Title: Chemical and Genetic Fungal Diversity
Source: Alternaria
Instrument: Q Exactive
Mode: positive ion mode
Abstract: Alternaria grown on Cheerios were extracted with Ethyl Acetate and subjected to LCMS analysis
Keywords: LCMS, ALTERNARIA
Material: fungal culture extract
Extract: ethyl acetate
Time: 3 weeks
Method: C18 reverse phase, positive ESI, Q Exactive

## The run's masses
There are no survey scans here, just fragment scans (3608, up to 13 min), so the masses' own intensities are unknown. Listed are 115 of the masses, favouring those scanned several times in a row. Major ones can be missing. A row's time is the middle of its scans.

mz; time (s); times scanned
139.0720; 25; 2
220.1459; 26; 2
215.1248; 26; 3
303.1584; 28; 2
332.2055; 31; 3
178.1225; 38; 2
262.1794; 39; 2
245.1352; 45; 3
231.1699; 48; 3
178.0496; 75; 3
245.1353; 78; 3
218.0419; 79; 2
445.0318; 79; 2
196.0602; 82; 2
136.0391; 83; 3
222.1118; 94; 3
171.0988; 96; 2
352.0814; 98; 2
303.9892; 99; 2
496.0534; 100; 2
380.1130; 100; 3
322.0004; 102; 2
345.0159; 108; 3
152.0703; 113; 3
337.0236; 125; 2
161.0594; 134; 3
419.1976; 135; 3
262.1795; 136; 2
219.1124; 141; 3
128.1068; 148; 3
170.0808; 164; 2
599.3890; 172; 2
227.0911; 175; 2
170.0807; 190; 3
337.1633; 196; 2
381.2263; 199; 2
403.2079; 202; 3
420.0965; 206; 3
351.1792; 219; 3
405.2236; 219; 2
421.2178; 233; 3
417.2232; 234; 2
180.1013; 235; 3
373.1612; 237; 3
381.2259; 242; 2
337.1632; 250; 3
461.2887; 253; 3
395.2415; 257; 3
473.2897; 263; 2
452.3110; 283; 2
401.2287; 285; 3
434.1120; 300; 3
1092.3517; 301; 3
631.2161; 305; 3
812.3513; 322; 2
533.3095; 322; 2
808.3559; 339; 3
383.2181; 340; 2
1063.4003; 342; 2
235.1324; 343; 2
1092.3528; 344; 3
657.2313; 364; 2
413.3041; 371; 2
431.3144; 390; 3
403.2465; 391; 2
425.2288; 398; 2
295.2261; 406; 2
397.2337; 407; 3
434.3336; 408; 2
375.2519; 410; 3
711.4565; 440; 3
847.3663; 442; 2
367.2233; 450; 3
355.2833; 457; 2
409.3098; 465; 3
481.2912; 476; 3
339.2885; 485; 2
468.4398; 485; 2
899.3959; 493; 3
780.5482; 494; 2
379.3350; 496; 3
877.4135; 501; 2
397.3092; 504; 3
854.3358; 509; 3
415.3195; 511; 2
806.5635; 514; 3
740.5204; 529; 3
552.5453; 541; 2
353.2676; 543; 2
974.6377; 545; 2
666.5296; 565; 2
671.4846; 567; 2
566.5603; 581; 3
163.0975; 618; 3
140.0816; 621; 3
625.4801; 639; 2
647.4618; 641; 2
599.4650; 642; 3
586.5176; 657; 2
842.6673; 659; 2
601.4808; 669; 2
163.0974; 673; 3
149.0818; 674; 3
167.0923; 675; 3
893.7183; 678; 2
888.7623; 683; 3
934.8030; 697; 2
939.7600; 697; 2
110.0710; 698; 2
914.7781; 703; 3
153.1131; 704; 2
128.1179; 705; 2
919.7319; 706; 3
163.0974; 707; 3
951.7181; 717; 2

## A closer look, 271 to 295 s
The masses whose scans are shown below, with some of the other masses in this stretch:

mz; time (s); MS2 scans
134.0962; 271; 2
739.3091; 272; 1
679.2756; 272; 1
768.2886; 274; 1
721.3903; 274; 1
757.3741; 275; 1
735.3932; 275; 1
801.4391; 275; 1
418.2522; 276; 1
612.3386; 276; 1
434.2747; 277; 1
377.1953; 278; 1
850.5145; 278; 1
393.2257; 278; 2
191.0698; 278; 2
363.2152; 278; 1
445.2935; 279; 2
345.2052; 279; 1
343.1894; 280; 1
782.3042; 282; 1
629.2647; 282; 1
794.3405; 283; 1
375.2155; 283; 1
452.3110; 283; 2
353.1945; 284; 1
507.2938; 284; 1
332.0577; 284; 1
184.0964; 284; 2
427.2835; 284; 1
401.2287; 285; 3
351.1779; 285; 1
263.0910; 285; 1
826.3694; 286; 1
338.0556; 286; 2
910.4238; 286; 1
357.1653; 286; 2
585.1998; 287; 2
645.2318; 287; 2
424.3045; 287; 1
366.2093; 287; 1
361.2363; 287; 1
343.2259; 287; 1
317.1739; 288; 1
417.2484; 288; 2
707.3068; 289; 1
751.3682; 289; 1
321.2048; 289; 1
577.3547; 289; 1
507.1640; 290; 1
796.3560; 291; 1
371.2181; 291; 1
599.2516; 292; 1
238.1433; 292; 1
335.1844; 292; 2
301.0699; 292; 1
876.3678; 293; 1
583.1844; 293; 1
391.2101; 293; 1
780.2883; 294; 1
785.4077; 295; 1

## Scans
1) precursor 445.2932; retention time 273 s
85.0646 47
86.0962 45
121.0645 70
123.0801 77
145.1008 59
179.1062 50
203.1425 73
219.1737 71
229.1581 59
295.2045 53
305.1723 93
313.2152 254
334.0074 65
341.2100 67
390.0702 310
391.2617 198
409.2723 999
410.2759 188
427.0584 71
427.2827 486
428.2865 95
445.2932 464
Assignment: Ion C27H41O5+, likely [M+H]+ of C27H40O5; structure open. Estimated probability 0.90.
Peak assignments: 85.0646 C5H9O+ | 121.0645 C8H9O+ | 123.0801 C8H11O+ | 145.1008 C11H13+ | 179.1062 C11H15O2+ | 203.1425 C14H19O+ | 219.1737 C15H23O+ | 229.1581 C16H21O+ | 295.2045 C21H27O+ | 313.2152 C21H29O2+ | 341.2100 C22H29O3+ | 391.2617 C27H35O2+ (3 H2O lost) | 409.2723 C27H37O3+ (2 H2O lost) | 427.2827 C27H39O4+ (H2O lost) | 445.2932 precursor

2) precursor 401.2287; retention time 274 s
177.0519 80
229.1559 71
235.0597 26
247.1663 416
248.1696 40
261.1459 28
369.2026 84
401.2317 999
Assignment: Neutral losses: CH4O to 369.2026. Candidate ion formulas, none certain: C22H34NaO5+, score 0.16. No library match.

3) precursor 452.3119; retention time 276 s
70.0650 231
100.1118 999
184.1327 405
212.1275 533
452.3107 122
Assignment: Ion C24H42N3O5+, likely [M+H]+ of C24H41N3O5; structure open. Estimated probability 0.81. Class: Peptidomimetics.
Peak assignments: 70.0650 C4H8N+ | 100.1118 C6H14N+ | 184.1327 C10H18NO2+ | 212.1275 C11H18NO3+ | 452.3107 precursor

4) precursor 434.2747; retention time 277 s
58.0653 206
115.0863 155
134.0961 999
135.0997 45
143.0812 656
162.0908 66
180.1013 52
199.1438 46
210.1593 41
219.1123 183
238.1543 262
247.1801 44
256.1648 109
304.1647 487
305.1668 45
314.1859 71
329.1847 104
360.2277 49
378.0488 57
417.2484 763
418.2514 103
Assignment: Ion C22H36N5O4+, likely [M+NH4]+ of C22H32N4O4; structure open. Estimated probability 0.99. Class: Carboxylic acids and derivatives.
Peak assignments: 58.0653 C3H8N+ | 115.0863 C5H11N2O+ | 134.0961 C9H12N+ | 143.0812 C6H11N2O2+ | 162.0908 C10H12NO+ | 180.1013 C10H14NO2+ | 199.1438 C10H19N2O2+ | 210.1593 C11H20N3O+ | 219.1123 C12H15N2O2+ | 238.1543 C12H20N3O2+ | 247.1801 C15H23N2O+ | 256.1648 C12H22N3O3+ | 304.1647 C16H22N3O3+ | 314.1859 C18H24N3O2+ | 329.1847 C19H25N2O3+ | 360.2277 C20H30N3O3+ (C2H6N2O lost) | 417.2484 C22H33N4O4+ (NH3 lost)

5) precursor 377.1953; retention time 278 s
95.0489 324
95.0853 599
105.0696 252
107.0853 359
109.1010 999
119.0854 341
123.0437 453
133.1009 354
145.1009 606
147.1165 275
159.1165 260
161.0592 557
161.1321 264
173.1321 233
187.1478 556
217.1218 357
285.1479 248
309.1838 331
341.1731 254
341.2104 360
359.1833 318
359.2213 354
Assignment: Ion formula C21H29O6+; adduct and structure open. Estimated probability 1.00.
Peak assignments: 95.0489 C6H7O+ | 95.0853 C7H11+ | 105.0696 C8H9+ | 107.0853 C8H11+ | 109.1010 C8H13+ | 119.0854 C9H11+ | 123.0437 C7H7O2+ | 133.1009 C10H13+ | 145.1009 C11H13+ | 147.1165 C11H15+ | 159.1165 C12H15+ | 161.0592 C10H9O2+ | 161.1321 C12H17+ | 173.1321 C13H17+ | 187.1478 C14H19+ | 217.1218 C14H17O2+ | 285.1479 C18H21O3+ (C3H8O3 lost) | 341.1731 C21H25O4+ (2 H2O lost) | 359.1833 C21H27O5+ (H2O lost)

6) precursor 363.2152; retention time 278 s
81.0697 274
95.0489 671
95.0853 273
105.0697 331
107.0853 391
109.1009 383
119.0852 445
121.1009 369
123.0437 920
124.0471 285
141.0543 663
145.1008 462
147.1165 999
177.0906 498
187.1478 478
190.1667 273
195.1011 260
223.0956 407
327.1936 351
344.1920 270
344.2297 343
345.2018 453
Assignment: Ion C21H31O5+, likely [M+H]+ of C21H30O5; structure open. Estimated probability 0.82.
Peak assignments: 81.0697 C6H9+ | 95.0489 C6H7O+ | 95.0853 C7H11+ | 105.0697 C8H9+ | 107.0853 C8H11+ | 109.1009 C8H13+ | 119.0852 C9H11+ | 123.0437 C7H7O2+ | 141.0543 C7H9O3+ | 145.1008 C11H13+ | 147.1165 C11H15+ | 177.0906 C11H13O2+ | 187.1478 C14H19+ | 195.1011 C11H15O3+ | 223.0956 C12H15O4+ | 327.1936 C21H27O3+ (2 H2O lost)

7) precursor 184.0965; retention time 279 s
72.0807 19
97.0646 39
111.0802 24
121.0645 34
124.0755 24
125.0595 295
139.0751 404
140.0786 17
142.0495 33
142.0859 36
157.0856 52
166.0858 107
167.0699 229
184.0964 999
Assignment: Ion formula C9H14NO3+; adduct and structure open. Estimated probability 1.00.
Peak assignments: 72.0807 C4H10N+ | 97.0646 C6H9O+ (C3H5NO2 lost) | 111.0802 C7H11O+ (C2H3NO2 lost) | 121.0645 C8H9O+ (CH5NO2 lost) | 124.0755 C7H10NO+ (C2H4O2 lost) | 125.0595 C7H9O2+ (C2H5NO lost) | 139.0751 C8H11O2+ (CH3NO lost) | 142.0495 C6H8NO3+ (C3H6 lost) | 142.0859 C7H12NO2+ (C2H2O lost) | 157.0856 C8H13O3+ (HCN lost) | 166.0858 C9H12NO2+ (H2O lost) | 167.0699 C9H11O3+ (NH3 lost) | 184.0964 precursor

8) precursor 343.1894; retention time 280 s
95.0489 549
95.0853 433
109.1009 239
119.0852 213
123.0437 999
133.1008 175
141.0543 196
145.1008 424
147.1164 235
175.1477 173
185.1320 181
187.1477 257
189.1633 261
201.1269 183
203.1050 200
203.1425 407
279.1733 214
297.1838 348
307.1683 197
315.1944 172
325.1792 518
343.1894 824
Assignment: Ion formula C21H27O4+; adduct and structure open. Estimated probability 1.00. Class: Prenol lipids.
Peak assignments: 95.0489 C6H7O+ | 95.0853 C7H11+ | 109.1009 C8H13+ | 119.0852 C9H11+ | 123.0437 C7H7O2+ | 133.1008 C10H13+ | 141.0543 C7H9O3+ | 145.1008 C11H13+ | 147.1164 C11H15+ | 175.1477 C13H19+ | 185.1320 C14H17+ | 187.1477 C14H19+ | 189.1633 C14H21+ | 201.1269 C14H17O+ | 203.1425 C14H19O+ | 279.1733 C20H23O+ (CH2O2 + H2O lost) | 297.1838 C20H25O2+ (CH2O2 lost) | 307.1683 C21H23O2+ (2 H2O lost) | 315.1944 C20H27O3+ (CO lost) | 325.1792 C21H25O3+ (H2O lost) | 343.1894 precursor

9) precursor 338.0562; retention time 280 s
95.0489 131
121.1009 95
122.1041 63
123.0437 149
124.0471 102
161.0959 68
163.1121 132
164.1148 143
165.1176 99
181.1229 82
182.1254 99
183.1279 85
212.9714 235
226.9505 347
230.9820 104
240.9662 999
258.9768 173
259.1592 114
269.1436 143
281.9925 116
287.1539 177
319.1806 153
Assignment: Likely inorganic or metal-containing ion. A better scan would help confirm this. Estimated probability 0.77.

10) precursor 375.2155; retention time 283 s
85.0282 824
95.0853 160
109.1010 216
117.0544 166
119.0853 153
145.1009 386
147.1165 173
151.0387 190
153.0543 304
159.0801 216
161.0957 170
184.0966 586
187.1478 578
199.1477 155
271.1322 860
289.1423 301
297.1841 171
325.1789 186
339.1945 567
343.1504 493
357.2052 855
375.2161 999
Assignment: Ion formula C22H31O5+; adduct and structure open. Estimated probability 1.00.
Peak assignments: 85.0282 C4H5O2+ | 95.0853 C7H11+ | 109.1010 C8H13+ | 117.0544 C5H9O3+ | 119.0853 C9H11+ | 145.1009 C11H13+ | 147.1165 C11H15+ | 151.0387 C8H7O3+ | 153.0543 C8H9O3+ | 159.0801 C11H11O+ | 161.0957 C11H13O+ | 187.1478 C14H19+ | 199.1477 C15H19+ | 271.1322 C17H19O3+ | 289.1423 C17H21O4+ (C5H10O lost) | 297.1841 C20H25O2+ (C2H6O3 lost) | 325.1789 C21H25O3+ | 339.1945 C22H27O3+ (2 H2O lost) | 357.2052 C22H29O4+ (H2O lost) | 375.2161 precursor

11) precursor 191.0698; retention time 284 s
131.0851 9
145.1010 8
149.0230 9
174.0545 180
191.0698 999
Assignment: Ion formula C11H11O3+; adduct and structure open. A better scan would help confirm this.

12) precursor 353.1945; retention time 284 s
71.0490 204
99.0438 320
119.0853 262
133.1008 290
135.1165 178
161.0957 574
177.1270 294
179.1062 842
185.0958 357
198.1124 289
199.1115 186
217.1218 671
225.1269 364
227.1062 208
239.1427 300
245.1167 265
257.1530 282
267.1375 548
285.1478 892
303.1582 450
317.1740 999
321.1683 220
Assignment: Ion formula C19H29O6+; adduct and structure open. Estimated probability 0.99.
Peak assignments: 71.0490 C4H7O+ | 99.0438 C5H7O2+ | 119.0853 C9H11+ | 133.1008 C10H13+ | 135.1165 C10H15+ | 161.0957 C11H13O+ | 177.1270 C12H17O+ | 179.1062 C11H15O2+ | 185.0958 C13H13O+ | 217.1218 C14H17O2+ | 225.1269 C16H17O+ | 239.1427 C17H19O+ | 257.1530 C17H21O2+ | 267.1375 C18H19O2+ | 285.1478 C18H21O3+ | 303.1582 C18H23O4+ | 317.1740 C19H25O4+ (2 H2O lost) | 321.1683 C18H25O5+ (CH4O lost)

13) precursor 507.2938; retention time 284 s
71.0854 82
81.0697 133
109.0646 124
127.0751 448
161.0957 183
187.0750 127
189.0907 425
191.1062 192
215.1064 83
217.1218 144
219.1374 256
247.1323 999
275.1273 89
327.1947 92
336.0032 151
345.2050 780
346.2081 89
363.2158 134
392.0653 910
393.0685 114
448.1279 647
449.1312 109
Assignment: Ion formula C28H43O8+; adduct and structure open. Estimated probability 0.94.
Peak assignments: 71.0854 C5H11+ | 81.0697 C6H9+ | 109.0646 C7H9O+ | 127.0751 C7H11O2+ | 161.0957 C11H13O+ | 187.0750 C12H11O2+ | 189.0907 C12H13O2+ | 191.1062 C12H15O2+ | 215.1064 C14H15O2+ | 217.1218 C14H17O2+ | 219.1374 C14H19O2+ | 247.1323 C15H19O3+ | 275.1273 C16H19O4+ | 327.1947 C21H27O3+ | 345.2050 C21H29O4+ | 363.2158 C21H31O5+

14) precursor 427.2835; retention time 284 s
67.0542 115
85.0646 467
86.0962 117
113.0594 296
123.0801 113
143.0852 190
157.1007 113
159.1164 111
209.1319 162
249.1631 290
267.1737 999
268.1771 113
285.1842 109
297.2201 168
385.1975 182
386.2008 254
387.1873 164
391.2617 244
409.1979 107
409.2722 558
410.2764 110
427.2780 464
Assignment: Level 4: C27H39O4+.
Peak assignments: 67.0542 C5H7+ | 85.0646 C5H9O+ | 113.0594 C6H9O2+ | 123.0801 C8H11O+ | 143.0852 C11H11+ | 157.1007 C12H13+ | 159.1164 C12H15+ | 209.1319 C16H17+ | 249.1631 C19H21+ | 267.1737 C19H23O+ | 285.1842 C19H25O2+ | 297.2201 C21H29O+ | 391.2617 C27H35O2+ (2 H2O lost) | 409.2722 C27H37O3+ (H2O lost)

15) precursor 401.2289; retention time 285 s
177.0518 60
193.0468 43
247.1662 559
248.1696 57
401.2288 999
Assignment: Ion C22H34NaO5+, likely [M+Na]+ of C22H34O5; structure open. Estimated probability 0.99. Class: Prenol lipids.
Peak assignments: 177.0518 C8H10NaO3+ | 193.0468 C8H10NaO4+ | 247.1662 C14H24NaO2+ | 401.2288 precursor
Structure candidates for C22H34O5 [M+Na]+, most likely first: Tricycloalternarene 7b, COC1CCC2=C(CC3C(C(C)CCC(O)C(C)(C)O)=CCC3(C)O2)C1=O 0.09 | Tricycloalternarene 7a, COC1CCC(=O)C2=C1OC1(C)CC=C(C(C)CCC(O)C(C)(C)O)C1C2 0.07 | not listed 0.84

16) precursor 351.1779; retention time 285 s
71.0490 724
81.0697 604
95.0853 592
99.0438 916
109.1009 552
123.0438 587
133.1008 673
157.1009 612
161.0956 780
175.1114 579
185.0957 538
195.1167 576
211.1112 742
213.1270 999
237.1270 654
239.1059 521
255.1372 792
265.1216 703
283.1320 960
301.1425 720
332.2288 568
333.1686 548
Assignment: Best ion formula, uncertain: C19H27O6+. A better scan would help confirm this. Estimated probability 0.51.
Peak assignments: 71.0490 C4H7O+ | 81.0697 C6H9+ | 95.0853 C7H11+ | 99.0438 C5H7O2+ | 109.1009 C8H13+ | 123.0438 C7H7O2+ | 133.1008 C10H13+ | 157.1009 C12H13+ | 161.0956 C11H13O+ | 175.1114 C12H15O+ | 185.0957 C13H13O+ | 213.1270 C15H17O+ | 237.1270 C17H17O+ | 239.1059 C16H15O2+ | 255.1372 C17H19O2+ | 265.1216 C18H17O2+ | 283.1320 C18H19O3+ | 301.1425 C18H21O4+ | 333.1686 C19H25O5+ (H2O lost)

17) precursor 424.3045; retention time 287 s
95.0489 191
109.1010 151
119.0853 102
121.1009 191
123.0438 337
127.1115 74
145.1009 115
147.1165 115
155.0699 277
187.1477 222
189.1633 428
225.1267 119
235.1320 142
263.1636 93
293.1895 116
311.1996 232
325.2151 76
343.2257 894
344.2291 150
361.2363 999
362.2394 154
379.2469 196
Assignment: Ion C24H42NO5+, likely [M+NH4]+ of C24H38O5; structure open. Estimated probability 0.98. Class: Prenol lipids.
Peak assignments: 95.0489 C6H7O+ | 109.1010 C8H13+ | 119.0853 C9H11+ | 123.0438 C7H7O2+ | 127.1115 C8H15O+ | 145.1009 C11H13+ | 147.1165 C11H15+ | 155.0699 C8H11O3+ | 187.1477 C14H19+ | 189.1633 C14H21+ | 225.1267 C16H17O+ | 235.1320 C14H19O3+ | 263.1636 C16H23O3+ | 293.1895 C21H25O+ | 311.1996 C21H27O2+ | 325.2151 C22H29O2+ | 343.2257 C22H31O3+ | 361.2363 C22H33O4+ | 379.2469 C22H35O5+ (C2H7N lost)

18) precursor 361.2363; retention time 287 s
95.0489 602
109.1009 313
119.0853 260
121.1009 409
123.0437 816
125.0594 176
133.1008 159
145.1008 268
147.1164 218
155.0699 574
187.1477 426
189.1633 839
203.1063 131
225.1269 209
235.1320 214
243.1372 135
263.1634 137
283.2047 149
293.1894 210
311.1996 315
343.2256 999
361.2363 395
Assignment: Ion formula C22H33O4+; adduct and structure open. Estimated probability 1.00. Class: Prenol lipids. May be an in-source fragment.
Peak assignments: 95.0489 C6H7O+ | 109.1009 C8H13+ | 119.0853 C9H11+ | 123.0437 C7H7O2+ | 125.0594 C7H9O2+ | 133.1008 C10H13+ | 145.1008 C11H13+ | 147.1164 C11H15+ | 155.0699 C8H11O3+ | 187.1477 C14H19+ | 189.1633 C14H21+ | 203.1063 C13H15O2+ | 235.1320 C14H19O3+ | 243.1372 C16H19O2+ | 263.1634 C16H23O3+ (C6H10O lost) | 283.2047 C20H27O+ (C2H6O3 lost) | 293.1894 C21H25O+ | 311.1996 C21H27O2+ | 343.2256 C22H31O3+ (H2O lost) | 361.2363 precursor

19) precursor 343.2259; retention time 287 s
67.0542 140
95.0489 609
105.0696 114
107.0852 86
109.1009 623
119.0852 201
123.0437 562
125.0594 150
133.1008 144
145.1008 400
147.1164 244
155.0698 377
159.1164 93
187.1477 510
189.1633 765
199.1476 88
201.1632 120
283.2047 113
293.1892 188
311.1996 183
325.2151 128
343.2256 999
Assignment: Ion formula C22H31O3+; adduct and structure open. May be an in-source fragment. Estimated probability 1.00.
Peak assignments: 67.0542 C5H7+ | 95.0489 C6H7O+ | 105.0696 C8H9+ | 107.0852 C8H11+ | 109.1009 C8H13+ | 119.0852 C9H11+ | 123.0437 C7H7O2+ | 125.0594 C7H9O2+ | 133.1008 C10H13+ | 145.1008 C11H13+ | 147.1164 C11H15+ | 155.0698 C8H11O3+ | 159.1164 C12H15+ | 187.1477 C14H19+ | 189.1633 C14H21+ | 199.1476 C15H19+ | 201.1632 C15H21+ | 283.2047 C20H27O+ (C2H4O2 lost) | 293.1892 C21H25O+ | 311.1996 C21H27O2+ (CH4O lost) | 325.2151 C22H29O2+ (H2O lost) | 343.2256 precursor

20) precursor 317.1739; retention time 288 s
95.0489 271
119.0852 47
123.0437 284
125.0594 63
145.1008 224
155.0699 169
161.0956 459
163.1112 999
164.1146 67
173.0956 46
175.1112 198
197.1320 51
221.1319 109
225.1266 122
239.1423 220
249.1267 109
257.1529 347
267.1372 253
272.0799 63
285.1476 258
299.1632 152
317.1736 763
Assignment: Ion formula C19H25O4+; adduct and structure open. Estimated probability 0.99.
Peak assignments: 95.0489 C6H7O+ | 119.0852 C9H11+ | 123.0437 C7H7O2+ | 125.0594 C7H9O2+ | 145.1008 C11H13+ | 155.0699 C8H11O3+ | 161.0956 C11H13O+ | 163.1112 C11H15O+ | 173.0956 C12H13O+ | 175.1112 C12H15O+ | 197.1320 C15H17+ | 221.1319 C17H17+ | 225.1266 C16H17O+ (C3H8O3 lost) | 239.1423 C17H19O+ (C2H6O3 lost) | 249.1267 C18H17O+ | 257.1529 C17H21O2+ (C2H4O2 lost) | 267.1372 C18H19O2+ | 285.1476 C18H21O3+ (CH4O lost) | 299.1632 C19H23O3+ (H2O lost) | 317.1736 precursor

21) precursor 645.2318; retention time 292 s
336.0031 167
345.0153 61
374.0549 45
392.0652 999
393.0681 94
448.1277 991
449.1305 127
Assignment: Best ion formula, uncertain: C33H39O13+. What was isolated is the M+2 isotope of that ion.

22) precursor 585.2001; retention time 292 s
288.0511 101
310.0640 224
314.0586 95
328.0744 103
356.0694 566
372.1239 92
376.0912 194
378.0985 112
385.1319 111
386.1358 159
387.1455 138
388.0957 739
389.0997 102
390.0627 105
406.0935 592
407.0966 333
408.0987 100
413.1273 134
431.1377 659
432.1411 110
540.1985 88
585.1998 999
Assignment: Candidate ion formulas, none certain: C28H33N4O8S+, score 0.09. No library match.

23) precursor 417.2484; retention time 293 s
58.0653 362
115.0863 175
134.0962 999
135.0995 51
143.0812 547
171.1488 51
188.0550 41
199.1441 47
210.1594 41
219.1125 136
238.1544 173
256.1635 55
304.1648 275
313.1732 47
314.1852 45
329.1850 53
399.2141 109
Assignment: Ion C22H33N4O4+, likely [M+H]+ of C22H32N4O4; structure open. Estimated probability 1.00. Class: Carboxylic acids and derivatives.
Peak assignments: 58.0653 C3H8N+ | 115.0863 C5H11N2O+ | 134.0962 C9H12N+ | 143.0812 C6H11N2O2+ | 171.1488 C9H19N2O+ | 199.1441 C10H19N2O2+ | 210.1594 C11H20N3O+ | 219.1125 C12H15N2O2+ | 238.1544 C12H20N3O2+ | 304.1648 C16H22N3O3+ | 314.1852 C18H24N3O2+ | 329.1850 C19H25N2O3+ (C3H8N2O lost) | 399.2141 C22H29N3O4+•
Structure candidates for C22H32N4O4 [M+H]+, most likely first: CC(C)CC1N=C(O)C(C)N(C)C(=O)CN=C(O)C(Cc2ccccc2)N(C)C1=O 0.14 | CC(C)CC1NC(=O)C(Cc2ccccc2)N(C)C(=O)CNC(=O)C(C)N(C)C1=O (in silico) 0.03 | not listed 0.83

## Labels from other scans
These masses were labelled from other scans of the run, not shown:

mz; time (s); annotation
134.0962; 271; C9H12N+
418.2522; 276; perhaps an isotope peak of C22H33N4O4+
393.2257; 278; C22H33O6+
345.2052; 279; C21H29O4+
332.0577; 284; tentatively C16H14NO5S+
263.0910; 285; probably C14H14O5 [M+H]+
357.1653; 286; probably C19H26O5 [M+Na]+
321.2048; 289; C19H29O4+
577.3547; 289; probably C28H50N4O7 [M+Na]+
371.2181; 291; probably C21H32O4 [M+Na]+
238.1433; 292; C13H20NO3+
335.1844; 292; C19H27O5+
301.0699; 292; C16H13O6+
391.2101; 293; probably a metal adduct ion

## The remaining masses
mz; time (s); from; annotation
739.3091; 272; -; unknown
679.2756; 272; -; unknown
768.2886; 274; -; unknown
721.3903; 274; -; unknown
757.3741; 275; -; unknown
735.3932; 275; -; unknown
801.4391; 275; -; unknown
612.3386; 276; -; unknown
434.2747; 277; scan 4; probably C22H32N4O4 [M+NH4]+
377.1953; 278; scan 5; C21H29O6+
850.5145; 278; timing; probably [2M+NH4]+ of the molecule that gives 434.2747 (C22H32N4O4)
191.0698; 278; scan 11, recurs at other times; probably C11H11O3+ (perhaps background, or a peak's tail)
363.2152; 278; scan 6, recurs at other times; probably C21H30O5 [M+H]+ (perhaps background, or a peak's tail)
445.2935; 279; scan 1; probably C27H40O5 [M+H]+
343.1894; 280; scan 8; C21H27O4+
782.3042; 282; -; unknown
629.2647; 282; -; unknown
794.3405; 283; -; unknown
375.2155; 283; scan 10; C22H31O5+
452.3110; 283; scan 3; probably C24H41N3O5 [M+H]+
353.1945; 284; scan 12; C19H29O6+
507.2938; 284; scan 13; C28H43O8+
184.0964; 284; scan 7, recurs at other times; C9H14NO3+ (perhaps background, or a peak's tail)
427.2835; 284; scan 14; C27H39O4+
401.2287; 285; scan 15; probably C22H34O5 [M+Na]+
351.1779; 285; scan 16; tentatively C19H27O6+
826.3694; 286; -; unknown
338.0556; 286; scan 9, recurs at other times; probably an inorganic or metal-containing ion (perhaps background, or a peak's tail)
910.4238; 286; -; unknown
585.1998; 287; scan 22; unknown
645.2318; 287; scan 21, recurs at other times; perhaps an isotope peak of C33H39O13+ (perhaps background, or a peak's tail)
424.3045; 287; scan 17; probably C24H38O5 [M+NH4]+
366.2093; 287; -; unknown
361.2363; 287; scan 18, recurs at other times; C22H33O4+ (perhaps background, or a peak's tail)
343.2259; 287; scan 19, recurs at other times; C22H31O3+ (perhaps background, or a peak's tail)
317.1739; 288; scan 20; C19H25O4+
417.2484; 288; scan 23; probably C22H32N4O4 [M+H]+
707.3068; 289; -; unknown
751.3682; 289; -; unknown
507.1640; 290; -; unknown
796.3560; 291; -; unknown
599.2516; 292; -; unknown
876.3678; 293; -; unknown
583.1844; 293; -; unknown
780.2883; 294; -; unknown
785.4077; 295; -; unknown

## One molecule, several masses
- At 277 s, 2 masses probably come from one molecule, C22H32N4O4: 434.2747 [M+NH4]+ and 850.5145 [2M+NH4]+.